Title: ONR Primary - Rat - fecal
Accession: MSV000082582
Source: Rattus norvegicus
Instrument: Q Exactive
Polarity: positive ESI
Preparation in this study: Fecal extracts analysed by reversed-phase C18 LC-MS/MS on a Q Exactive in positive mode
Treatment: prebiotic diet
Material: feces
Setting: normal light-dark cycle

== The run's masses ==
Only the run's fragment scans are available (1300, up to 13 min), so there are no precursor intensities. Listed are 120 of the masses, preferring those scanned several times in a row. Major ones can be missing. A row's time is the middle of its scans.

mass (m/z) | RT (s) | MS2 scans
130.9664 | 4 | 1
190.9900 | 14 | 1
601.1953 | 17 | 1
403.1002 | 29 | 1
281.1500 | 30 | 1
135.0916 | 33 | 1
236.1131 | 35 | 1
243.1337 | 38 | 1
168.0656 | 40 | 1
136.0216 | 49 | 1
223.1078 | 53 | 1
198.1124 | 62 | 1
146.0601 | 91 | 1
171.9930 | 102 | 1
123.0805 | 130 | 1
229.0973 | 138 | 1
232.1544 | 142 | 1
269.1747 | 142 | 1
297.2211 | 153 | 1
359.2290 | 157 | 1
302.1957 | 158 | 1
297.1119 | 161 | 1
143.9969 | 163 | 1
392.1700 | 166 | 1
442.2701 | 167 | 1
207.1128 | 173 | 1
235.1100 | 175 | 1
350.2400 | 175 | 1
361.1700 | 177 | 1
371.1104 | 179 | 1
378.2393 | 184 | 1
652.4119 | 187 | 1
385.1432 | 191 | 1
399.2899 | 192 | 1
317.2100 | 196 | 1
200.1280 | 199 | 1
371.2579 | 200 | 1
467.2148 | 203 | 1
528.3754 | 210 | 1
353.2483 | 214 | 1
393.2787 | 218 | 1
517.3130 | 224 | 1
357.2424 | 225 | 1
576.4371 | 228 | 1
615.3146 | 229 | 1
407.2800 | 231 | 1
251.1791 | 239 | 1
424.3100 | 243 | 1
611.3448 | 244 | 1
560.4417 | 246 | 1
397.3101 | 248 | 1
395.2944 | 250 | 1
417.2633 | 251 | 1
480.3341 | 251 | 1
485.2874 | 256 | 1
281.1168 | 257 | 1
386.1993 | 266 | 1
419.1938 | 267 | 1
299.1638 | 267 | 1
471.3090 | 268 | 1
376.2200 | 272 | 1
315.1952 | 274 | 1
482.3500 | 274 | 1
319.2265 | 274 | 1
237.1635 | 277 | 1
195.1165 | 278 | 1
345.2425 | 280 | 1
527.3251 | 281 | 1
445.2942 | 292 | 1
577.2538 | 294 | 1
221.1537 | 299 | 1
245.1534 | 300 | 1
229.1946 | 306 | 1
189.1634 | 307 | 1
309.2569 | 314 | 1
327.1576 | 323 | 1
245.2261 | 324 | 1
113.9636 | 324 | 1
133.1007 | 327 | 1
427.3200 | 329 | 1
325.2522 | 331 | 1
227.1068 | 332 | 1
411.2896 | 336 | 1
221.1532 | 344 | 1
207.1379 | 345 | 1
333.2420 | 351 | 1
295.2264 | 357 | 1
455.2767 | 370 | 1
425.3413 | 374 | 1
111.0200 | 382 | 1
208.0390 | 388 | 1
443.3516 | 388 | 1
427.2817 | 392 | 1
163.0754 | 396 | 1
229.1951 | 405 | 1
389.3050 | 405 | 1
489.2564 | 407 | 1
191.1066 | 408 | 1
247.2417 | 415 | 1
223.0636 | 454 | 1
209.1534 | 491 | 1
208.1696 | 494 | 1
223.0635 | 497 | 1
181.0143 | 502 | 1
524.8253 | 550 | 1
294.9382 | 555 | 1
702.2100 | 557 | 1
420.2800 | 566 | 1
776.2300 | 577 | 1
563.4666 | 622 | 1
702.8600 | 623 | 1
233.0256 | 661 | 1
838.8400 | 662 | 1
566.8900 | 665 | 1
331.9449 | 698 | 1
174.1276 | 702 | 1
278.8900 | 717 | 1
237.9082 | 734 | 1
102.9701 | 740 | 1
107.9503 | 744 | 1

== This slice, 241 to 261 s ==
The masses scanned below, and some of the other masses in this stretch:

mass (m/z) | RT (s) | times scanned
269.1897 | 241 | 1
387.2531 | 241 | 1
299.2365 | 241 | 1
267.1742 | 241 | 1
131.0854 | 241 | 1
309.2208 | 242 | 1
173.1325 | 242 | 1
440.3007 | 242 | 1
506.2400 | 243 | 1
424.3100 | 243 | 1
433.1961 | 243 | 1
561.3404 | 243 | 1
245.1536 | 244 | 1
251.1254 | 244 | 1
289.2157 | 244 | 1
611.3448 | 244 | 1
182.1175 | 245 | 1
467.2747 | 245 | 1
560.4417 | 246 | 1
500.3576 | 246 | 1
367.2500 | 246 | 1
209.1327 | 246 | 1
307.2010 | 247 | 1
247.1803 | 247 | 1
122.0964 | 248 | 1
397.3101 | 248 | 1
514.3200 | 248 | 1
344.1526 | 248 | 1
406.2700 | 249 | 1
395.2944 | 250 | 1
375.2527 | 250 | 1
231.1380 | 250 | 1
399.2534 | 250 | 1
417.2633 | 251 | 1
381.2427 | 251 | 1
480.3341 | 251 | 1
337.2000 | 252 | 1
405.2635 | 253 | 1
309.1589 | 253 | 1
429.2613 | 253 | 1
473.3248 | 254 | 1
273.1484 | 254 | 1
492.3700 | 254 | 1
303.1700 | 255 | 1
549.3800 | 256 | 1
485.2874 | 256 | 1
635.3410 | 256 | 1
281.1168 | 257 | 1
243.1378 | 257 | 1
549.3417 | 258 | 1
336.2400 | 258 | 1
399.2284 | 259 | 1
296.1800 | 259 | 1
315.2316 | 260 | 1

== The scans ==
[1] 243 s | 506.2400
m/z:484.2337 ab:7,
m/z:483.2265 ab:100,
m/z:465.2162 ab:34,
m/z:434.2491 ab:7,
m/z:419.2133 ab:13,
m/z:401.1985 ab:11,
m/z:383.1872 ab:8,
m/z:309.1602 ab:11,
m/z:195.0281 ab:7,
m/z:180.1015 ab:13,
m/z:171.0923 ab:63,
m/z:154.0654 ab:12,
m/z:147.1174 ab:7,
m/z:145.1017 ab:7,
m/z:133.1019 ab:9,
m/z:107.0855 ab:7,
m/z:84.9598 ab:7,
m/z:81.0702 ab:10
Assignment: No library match. Formula: undetermined. By mass alone: 171.0923 C11H11N2+, 147.1174 C11H15+, 145.1017 C11H13+, 133.1019 C10H13+, 107.0855 C8H11+, 81.0702 C6H9+.

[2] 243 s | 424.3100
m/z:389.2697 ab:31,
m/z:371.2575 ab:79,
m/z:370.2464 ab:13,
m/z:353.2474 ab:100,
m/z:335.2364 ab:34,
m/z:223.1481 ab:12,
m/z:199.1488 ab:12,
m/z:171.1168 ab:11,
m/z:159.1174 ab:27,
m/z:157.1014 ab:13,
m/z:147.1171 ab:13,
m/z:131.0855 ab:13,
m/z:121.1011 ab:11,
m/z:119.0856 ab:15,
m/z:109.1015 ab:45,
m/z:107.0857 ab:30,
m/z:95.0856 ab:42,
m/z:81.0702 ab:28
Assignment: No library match. Formula: undetermined. By mass alone: 171.1168 C13H15+, 159.1174 C12H15+, 157.1014 C12H13+, 147.1171 C11H15+, 131.0855 C10H11+, 121.1011 C9H13+, 119.0856 C9H11+, 109.1015 C8H13+, 107.0857 C8H11+, 95.0856 C7H11+, 81.0702 C6H9+.

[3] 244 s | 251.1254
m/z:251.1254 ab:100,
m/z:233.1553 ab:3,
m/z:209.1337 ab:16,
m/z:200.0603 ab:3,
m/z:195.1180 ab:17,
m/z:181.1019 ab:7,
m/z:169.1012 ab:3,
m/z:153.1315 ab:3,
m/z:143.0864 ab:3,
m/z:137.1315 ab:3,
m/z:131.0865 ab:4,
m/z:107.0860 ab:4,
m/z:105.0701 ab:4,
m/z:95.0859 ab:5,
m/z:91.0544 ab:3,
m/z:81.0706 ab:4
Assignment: The ion is C12H20NaO4+. This ion alone may not settle the call.

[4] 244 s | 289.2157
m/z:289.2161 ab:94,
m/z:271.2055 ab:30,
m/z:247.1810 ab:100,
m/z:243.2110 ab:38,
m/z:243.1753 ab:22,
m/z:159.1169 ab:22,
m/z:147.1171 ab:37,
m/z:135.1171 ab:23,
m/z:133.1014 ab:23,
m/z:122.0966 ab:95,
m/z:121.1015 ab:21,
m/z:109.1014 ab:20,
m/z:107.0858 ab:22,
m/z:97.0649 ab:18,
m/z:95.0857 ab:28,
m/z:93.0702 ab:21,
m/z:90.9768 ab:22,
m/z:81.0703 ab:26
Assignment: The ion is C19H29O2+. A better scan would help confirm this.
Assigned peaks:
289.2161 C19H29O2+ precursor
271.2055 C19H27O+ loss of H2O
243.2110 C18H27+ loss of CH2O2
243.1753 C17H23O+ loss of C2H6O
159.1169 C12H15+
147.1171 C11H15+
135.1171 C10H15+
133.1014 C10H13+
121.1015 C9H13+
109.1014 C8H13+
107.0858 C8H11+
97.0649 C6H9O+
95.0857 C7H11+
93.0702 C7H9+
81.0703 C6H9+

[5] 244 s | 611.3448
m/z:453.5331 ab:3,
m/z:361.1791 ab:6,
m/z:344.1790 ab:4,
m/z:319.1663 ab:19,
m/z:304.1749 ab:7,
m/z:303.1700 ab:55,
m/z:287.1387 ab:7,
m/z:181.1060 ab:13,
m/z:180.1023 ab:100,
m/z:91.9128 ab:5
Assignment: C33H47N4O7+; most likely C33H46N4O7 as [M+H]+. No structure assigned. A better scan would help confirm this.
Assigned peaks:
361.1791 C24H25O3+
319.1663 C17H23N2O4+
303.1700 C17H23N2O3+
287.1387 C16H19N2O3+
180.1023 C10H14NO2+

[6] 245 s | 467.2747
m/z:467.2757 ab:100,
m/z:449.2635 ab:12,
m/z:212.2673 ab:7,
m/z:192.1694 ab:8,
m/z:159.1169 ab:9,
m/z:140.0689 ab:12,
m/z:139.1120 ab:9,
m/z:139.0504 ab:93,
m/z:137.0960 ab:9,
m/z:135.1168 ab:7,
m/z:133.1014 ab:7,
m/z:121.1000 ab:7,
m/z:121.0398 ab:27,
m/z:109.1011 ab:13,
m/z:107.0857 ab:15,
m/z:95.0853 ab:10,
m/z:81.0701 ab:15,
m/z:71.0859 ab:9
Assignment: Tentative composition C24H39N2O7+. A better scan would help confirm this.
Assigned peaks:
467.2757 C24H39N2O7+ precursor
449.2635 C24H37N2O6+ loss of H2O
159.1169 C12H15+
139.1120 C9H15O+
139.0504 C6H7N2O2+
137.0960 C9H13O+
135.1168 C10H15+
133.1014 C10H13+
121.0398 C6H5N2O+
109.1011 C8H13+
107.0857 C8H11+
95.0853 C7H11+
81.0701 C6H9+
71.0859 C5H11+

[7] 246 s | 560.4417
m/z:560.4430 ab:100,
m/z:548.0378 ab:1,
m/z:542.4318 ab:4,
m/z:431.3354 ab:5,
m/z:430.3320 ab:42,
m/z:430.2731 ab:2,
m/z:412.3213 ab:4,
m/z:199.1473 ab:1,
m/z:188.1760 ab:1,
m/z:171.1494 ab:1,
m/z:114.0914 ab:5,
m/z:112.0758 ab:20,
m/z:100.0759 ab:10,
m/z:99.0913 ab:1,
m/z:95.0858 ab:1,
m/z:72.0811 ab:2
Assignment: C33H58N3O4+; most likely C33H57N3O4 as [M+H]+. No structure assigned.
Structure candidates for C33H57N3O4 [M+H]+, most likely first:
CC(=O)NCCCCNCCCNC(=O)CC=C(C)C1CCC2C3C(O)CC4CC(O)CCC4(C)C3CCC12C (in silico): 17%
none of these: 83%
Assigned peaks:
560.4430 C33H58N3O4+ precursor
542.4318 C33H56N3O3+ loss of H2O
430.3320 C27H44NO3+
412.3213 C27H42NO2+
114.0914 C6H12NO+
112.0758 C6H10NO+
100.0759 C5H10NO+

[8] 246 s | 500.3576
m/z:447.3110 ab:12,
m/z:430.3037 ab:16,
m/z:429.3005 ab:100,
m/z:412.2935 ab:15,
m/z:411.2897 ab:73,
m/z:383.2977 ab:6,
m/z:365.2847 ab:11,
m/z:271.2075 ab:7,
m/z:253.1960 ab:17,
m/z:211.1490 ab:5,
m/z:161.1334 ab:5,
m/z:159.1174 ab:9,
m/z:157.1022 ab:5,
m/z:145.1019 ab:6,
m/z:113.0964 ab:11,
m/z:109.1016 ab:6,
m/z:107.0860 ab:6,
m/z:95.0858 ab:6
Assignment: [M+NH4]+ of C27H46O7; a weak lead is CC(CCC(=O)C(O)C(O)CO)C1CCC2C3C(O)CC4CC(O)CCC4(C)C3CC(O)C12C or something close to it. Likely class: Steroids and steroid derivatives.
Assigned peaks:
447.3110 C27H43O5+ loss of 2 H2O + NH3
429.3005 C27H41O4+
411.2897 C27H39O3+
365.2847 C26H37O+
253.1960 C19H25+
211.1490 C16H19+
161.1334 C12H17+
159.1174 C12H15+
157.1022 C12H13+
145.1019 C11H13+
113.0964 C7H13O+
109.1016 C8H13+
107.0860 C8H11+
95.0858 C7H11+

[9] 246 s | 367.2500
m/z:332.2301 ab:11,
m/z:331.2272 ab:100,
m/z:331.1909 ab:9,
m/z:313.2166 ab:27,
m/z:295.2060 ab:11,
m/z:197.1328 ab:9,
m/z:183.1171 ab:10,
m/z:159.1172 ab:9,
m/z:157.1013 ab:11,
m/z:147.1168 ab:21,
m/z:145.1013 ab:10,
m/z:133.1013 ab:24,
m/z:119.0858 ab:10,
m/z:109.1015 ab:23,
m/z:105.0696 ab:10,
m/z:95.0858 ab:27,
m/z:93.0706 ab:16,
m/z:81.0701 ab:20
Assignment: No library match. Formula: undetermined. By mass alone: 159.1172 C12H15+, 157.1013 C12H13+, 147.1168 C11H15+, 145.1013 C11H13+, 133.1013 C10H13+, 119.0858 C9H11+, 109.1015 C8H13+, 105.0696 C8H9+, 95.0858 C7H11+, 93.0706 C7H9+, 81.0701 C6H9+.

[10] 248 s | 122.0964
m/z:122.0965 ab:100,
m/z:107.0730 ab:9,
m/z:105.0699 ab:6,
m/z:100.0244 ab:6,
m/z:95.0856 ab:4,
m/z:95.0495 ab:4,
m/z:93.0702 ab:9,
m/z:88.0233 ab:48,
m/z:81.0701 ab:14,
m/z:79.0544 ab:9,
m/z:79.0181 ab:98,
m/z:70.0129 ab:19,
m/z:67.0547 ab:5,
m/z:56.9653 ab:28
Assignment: The ion is C8H12N+. Much of the strong signal is not assigned to this ion.

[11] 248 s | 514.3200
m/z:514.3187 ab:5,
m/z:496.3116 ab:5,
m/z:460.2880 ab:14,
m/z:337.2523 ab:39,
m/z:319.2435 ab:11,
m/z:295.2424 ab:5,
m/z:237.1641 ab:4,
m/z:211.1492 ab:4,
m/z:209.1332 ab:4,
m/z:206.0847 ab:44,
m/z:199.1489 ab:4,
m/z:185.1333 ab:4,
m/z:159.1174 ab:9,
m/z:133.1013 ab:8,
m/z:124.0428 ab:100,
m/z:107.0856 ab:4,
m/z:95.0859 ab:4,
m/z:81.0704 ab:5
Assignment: [M+H]+ of C27H47NO6S; a weak lead is CC(CCC(=O)NCCS(C)(=O)=O)C1CCC2C3C(O)CC4CC(O)CCC4(C)C3CC(O)C12C or something close to it. Likely class: Steroids and steroid derivatives.
Structure candidates for C27H47NO6S [M+H]+, most likely first:
CC(CCC(=O)NCCS(C)(=O)=O)C1CCC2C3C(O)CC4CC(O)CCC4(C)C3CC(O)C12C: 25%
CC(CCC(=O)NCCS(C)(=O)=O)C1CCC2C3C(O)C(O)C4CC(O)CCC4(C)C3CCC12C (in silico): 6%
none of these: 69%
Assigned peaks:
514.3187 C27H48NO6S+ precursor
496.3116 C27H46NO5S+ loss of H2O
460.2880 C27H42NO3S+ loss of 3 H2O
337.2523 C24H33O+
319.2435 C24H31+
209.1332 C16H17+
206.0847 C8H16NO3S+
199.1489 C15H19+
159.1174 C12H15+
133.1013 C10H13+
124.0428 C3H10NO2S+
95.0859 C7H11+
81.0704 C6H9+

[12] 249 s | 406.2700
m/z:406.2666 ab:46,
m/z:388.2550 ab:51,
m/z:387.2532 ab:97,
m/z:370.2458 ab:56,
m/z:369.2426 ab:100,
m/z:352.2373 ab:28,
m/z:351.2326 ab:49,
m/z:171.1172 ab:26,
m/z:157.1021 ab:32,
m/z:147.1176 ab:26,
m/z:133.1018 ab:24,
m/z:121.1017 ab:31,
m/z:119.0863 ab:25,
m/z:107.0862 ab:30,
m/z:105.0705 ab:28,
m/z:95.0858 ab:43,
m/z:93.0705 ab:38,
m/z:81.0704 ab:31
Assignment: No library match. Formula: undetermined. By mass alone: 171.1172 C13H15+, 157.1021 C12H13+, 147.1176 C11H15+, 133.1018 C10H13+, 121.1017 C9H13+, 119.0863 C9H11+, 107.0862 C8H11+, 105.0705 C8H9+, 95.0858 C7H11+, 93.0705 C7H9+, 81.0704 C6H9+.

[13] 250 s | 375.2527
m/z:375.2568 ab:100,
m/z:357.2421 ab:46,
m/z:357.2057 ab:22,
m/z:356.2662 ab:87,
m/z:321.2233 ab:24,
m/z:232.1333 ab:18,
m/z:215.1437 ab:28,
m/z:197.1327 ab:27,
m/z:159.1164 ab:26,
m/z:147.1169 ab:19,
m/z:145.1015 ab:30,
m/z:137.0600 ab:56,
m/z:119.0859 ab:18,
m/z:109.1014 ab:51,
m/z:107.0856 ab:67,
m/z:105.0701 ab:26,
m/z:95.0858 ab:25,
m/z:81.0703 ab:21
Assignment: C23H35O4+; most likely C23H34O4 as [M+H]+. No structure assigned.
Structure candidates for C23H34O4 [M+H]+, most likely first:
Rostafuroxin, CC12CCC(O)CC1CCC1C2CCC2(C)C(O)(c3ccoc3)CCC12O: 40%
Calcitroate, C=C1C(=CC=C2CCCC3(C)C2CCC3C(C)CC(=O)O)CC(O)CC1O: 13%
CC(CC(=O)O)C1CCC2C3C(=O)CC4CC(=O)CCC4(C)C3CCC12C: 8%
CC12CCCCC1CCC1C2CC(O)C2(C)C(C3=CC(=O)OC3)CCC12O: 7%
Digitoxigenin, CC12CCC(O)CC1CCC1C2CCC2(C)C(C3=CC(=O)OC3)CCC12O: 6%
none of these: 26%
Assigned peaks:
375.2568 C23H35O4+ precursor
357.2421 C23H33O3+ loss of H2O
215.1437 C15H19O+
197.1327 C15H17+
159.1164 C12H15+
147.1169 C11H15+
145.1015 C11H13+
137.0600 C8H9O2+
119.0859 C9H11+
109.1014 C8H13+
107.0856 C8H11+
105.0701 C8H9+
95.0858 C7H11+
81.0703 C6H9+

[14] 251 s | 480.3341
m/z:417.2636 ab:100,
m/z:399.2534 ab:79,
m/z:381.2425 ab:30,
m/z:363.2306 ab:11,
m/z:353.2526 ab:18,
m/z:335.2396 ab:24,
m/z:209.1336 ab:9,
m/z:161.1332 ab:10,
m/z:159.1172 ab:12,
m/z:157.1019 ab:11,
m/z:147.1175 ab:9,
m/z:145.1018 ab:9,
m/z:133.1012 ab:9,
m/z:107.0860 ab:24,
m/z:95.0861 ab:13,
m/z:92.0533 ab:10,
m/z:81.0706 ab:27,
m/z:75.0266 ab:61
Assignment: C27H46NO6+; most likely C27H42O6 as [M+NH4]+. No structure assigned.
Assigned peaks:
417.2636 C25H37O5+
399.2534 C25H35O4+
381.2425 C25H33O3+
363.2306 C25H31O2+
209.1336 C16H17+
161.1332 C12H17+
159.1172 C12H15+
157.1019 C12H13+
147.1175 C11H15+
145.1018 C11H13+
133.1012 C10H13+
107.0860 C8H11+
95.0861 C7H11+
81.0706 C6H9+

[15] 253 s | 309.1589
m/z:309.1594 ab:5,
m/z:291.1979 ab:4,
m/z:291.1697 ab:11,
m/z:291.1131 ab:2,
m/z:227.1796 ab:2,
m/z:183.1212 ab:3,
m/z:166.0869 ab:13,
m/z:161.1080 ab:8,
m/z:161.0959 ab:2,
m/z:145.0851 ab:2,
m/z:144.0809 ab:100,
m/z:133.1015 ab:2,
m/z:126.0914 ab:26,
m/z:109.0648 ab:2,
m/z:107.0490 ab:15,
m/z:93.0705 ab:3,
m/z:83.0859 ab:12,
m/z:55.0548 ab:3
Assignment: Tentative composition C19H21N2O2+.
Assigned peaks:
309.1594 C19H21N2O2+ precursor
166.0869 C9H12NO2+
161.1080 C10H13N2+
144.0809 C10H10N+
126.0914 C7H12NO+
107.0490 C7H7O+
83.0859 C6H11+

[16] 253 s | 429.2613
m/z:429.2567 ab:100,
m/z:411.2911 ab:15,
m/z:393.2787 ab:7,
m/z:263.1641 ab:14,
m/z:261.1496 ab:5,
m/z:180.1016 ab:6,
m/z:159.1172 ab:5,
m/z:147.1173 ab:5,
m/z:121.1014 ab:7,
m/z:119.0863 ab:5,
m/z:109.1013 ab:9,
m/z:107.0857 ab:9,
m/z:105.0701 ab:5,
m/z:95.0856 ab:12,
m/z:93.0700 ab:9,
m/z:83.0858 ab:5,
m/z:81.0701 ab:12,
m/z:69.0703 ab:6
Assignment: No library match. Formula: undetermined. By mass alone: 159.1172 C12H15+, 147.1173 C11H15+, 121.1014 C9H13+, 119.0863 C9H11+, 109.1013 C8H13+, 107.0857 C8H11+, 105.0701 C8H9+, 95.0856 C7H11+, 93.0700 C7H9+, 83.0858 C6H11+, 81.0701 C6H9+, 69.0703 C5H9+.

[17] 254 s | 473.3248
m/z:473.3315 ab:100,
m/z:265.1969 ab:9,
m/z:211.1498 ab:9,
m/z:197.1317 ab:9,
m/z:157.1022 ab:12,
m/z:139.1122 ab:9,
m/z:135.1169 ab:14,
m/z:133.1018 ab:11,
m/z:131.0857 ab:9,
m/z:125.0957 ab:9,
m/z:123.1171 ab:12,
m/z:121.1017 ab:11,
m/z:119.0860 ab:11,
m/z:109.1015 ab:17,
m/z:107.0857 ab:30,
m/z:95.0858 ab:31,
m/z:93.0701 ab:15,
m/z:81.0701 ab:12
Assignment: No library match. Formula: undetermined. By mass alone: 139.1122 C9H15O+, 135.1169 C10H15+, 133.1018 C10H13+, 131.0857 C10H11+, 123.1171 C9H15+, 121.1017 C9H13+, 119.0860 C9H11+, 109.1015 C8H13+, 107.0857 C8H11+, 95.0858 C7H11+, 93.0701 C7H9+, 81.0701 C6H9+.

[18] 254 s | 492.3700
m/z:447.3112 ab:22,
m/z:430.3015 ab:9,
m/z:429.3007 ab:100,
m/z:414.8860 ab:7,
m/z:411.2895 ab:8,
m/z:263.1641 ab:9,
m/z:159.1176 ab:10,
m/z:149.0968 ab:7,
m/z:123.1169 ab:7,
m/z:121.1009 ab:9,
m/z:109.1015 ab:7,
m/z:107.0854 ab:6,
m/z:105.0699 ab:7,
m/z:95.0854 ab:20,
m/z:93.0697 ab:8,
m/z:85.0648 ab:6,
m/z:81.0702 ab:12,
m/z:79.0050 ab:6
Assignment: Tentative composition C29H50NO5+. A better scan would help confirm this.
Assigned peaks:
447.3112 C27H43O5+ loss of C2H7N
429.3007 C27H41O4+
411.2895 C27H39O3+
263.1641 C16H23O3+
159.1176 C12H15+
149.0968 C10H13O+
123.1169 C9H15+
121.1009 C9H13+
109.1015 C8H13+
107.0854 C8H11+
105.0699 C8H9+
95.0854 C7H11+
93.0697 C7H9+
85.0648 C5H9O+
81.0702 C6H9+

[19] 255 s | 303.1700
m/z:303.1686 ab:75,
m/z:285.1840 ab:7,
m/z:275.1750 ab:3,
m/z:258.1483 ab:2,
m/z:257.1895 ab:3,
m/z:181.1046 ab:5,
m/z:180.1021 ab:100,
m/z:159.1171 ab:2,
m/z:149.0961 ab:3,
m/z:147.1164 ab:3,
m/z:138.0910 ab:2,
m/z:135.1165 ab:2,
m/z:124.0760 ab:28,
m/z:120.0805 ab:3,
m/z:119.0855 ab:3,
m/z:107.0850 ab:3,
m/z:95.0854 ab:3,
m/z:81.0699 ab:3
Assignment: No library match. Candidate ion formulas, none certain: C17H23N2O3+ 0.58. If right, neutral C17H22N2O3, [M+H]+. Assuming C17H23N2O3+: fragments: 180.1021 C10H14NO2+, 124.0760 C7H10NO+.

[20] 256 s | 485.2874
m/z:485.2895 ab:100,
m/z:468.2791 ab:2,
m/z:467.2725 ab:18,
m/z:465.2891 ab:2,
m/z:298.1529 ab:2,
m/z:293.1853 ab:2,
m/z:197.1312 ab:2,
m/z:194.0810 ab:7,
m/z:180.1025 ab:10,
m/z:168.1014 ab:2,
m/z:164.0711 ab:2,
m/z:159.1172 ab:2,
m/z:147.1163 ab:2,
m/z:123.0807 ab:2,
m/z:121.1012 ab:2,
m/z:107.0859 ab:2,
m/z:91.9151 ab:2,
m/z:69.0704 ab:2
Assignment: Tentative composition C27H42NaO6+. A better scan would help confirm this.

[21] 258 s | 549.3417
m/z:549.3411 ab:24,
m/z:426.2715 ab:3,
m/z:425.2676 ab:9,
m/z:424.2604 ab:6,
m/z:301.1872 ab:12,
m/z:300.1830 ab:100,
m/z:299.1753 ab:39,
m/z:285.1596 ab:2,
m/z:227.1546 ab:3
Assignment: Tentative composition C32H45N4O4+. A better scan would help confirm this.
Assigned peaks:
549.3411 C32H45N4O4+ precursor
424.2604 C25H34N3O3+
300.1830 C18H24N2O2+•
299.1753 C18H23N2O2+

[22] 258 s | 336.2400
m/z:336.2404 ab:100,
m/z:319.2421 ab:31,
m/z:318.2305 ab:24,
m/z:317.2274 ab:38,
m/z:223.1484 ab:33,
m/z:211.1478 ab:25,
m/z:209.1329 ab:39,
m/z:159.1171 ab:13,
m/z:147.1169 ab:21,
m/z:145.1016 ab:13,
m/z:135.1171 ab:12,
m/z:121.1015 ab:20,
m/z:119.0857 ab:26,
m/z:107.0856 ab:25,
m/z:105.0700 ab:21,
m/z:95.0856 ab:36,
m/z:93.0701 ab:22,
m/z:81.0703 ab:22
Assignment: The ion is C24H31O+. What was isolated is the M+1 isotope of that ion.

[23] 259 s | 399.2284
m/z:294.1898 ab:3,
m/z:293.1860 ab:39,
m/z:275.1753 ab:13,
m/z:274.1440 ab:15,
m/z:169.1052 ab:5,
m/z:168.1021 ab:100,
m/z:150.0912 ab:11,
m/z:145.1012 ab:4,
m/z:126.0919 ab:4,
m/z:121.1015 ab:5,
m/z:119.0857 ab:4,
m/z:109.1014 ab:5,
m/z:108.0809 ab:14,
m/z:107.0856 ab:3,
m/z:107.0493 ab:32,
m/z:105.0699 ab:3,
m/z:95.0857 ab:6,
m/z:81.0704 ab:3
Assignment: C23H31N2O4+; most likely C23H30N2O4 as [M+H]+. No structure assigned.
Assigned peaks:
293.1860 C16H25N2O3+
275.1753 C16H23N2O2+
274.1440 C16H20NO3+
168.1021 C9H14NO2+
150.0912 C9H12NO+
126.0919 C7H12NO+
121.1015 C9H13+
119.0857 C9H11+
109.1014 C8H13+
108.0809 C7H10N+
107.0493 C7H7O+
95.0857 C7H11+

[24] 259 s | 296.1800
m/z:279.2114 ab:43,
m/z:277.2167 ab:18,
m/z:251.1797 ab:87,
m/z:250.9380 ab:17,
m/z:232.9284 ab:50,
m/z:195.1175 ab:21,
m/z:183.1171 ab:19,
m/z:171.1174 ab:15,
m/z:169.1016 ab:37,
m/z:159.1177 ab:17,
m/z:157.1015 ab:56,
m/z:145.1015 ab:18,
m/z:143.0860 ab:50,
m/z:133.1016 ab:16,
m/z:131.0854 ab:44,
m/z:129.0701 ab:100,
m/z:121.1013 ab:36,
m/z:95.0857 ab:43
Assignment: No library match. Candidate ion formulas, none certain: C20H23FN+ 0.13. By mass alone: 159.1177 C12H15+, 145.1015 C11H13+, 133.1016 C10H13+, 131.0854 C10H11+, 121.1013 C9H13+, 95.0857 C7H11+.

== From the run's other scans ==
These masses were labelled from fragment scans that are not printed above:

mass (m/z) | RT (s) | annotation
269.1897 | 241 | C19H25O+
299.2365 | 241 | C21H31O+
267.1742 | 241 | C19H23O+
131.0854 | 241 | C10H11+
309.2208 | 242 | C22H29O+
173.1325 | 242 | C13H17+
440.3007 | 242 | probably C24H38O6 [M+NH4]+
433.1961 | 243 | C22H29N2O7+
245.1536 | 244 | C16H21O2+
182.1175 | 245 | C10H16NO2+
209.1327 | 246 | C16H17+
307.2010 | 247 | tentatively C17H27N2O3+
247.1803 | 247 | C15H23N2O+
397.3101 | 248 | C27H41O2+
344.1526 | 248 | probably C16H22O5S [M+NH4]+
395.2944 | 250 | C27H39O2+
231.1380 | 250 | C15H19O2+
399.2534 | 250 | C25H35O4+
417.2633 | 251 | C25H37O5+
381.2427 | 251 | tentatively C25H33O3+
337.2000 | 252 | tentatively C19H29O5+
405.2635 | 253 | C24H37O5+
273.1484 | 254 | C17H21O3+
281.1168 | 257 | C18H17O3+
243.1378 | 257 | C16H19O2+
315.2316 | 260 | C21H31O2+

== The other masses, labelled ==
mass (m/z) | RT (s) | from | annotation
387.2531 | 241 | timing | probably [M+H-2H2O]+ of the molecule that gives 440.3007 (C24H38O6)
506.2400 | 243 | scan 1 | no label
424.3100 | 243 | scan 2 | no label
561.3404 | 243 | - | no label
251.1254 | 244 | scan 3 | probably C12H20NaO4+
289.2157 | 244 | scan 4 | probably C19H29O2+
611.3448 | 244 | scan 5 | probably C33H46N4O7 [M+H]+
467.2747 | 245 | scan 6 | tentatively C24H39N2O7+
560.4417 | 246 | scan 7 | probably C33H57N3O4 [M+H]+
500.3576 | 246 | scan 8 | tentatively CC(CCC(=O)C(O)C(O)CO)C1CCC2C3C(O)CC4CC(O)CCC4(C)C3CC(O)C12C or an isomer, C27H46O7 [M+NH4]+
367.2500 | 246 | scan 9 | no label
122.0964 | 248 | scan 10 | probably C8H12N+ (the spectrum may be mixed)
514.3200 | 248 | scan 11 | tentatively CC(CCC(=O)NCCS(C)(=O)=O)C1CCC2C3C(O)CC4CC(O)CCC4(C)C3CC(O)C12C or an isomer, C27H47NO6S [M+H]+
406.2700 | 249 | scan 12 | no label
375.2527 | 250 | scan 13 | probably C23H34O4 [M+H]+
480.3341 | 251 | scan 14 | probably C27H42O6 [M+NH4]+
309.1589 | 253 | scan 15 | tentatively C19H21N2O2+
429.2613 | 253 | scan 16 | no label
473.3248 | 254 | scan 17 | no label
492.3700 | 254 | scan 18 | tentatively C29H50NO5+
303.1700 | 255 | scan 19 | no label
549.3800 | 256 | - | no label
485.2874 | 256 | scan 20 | tentatively C27H42NaO6+
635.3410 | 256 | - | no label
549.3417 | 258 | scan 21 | tentatively C32H45N4O4+
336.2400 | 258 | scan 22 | perhaps an isotope peak of C24H31O+
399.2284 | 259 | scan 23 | probably C23H30N2O4 [M+H]+
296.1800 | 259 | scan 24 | no label

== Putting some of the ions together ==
- At 242 s, 2 masses probably come from one molecule, C24H38O6: 440.3007 [M+NH4]+ and 387.2531 [M+H-2H2O]+.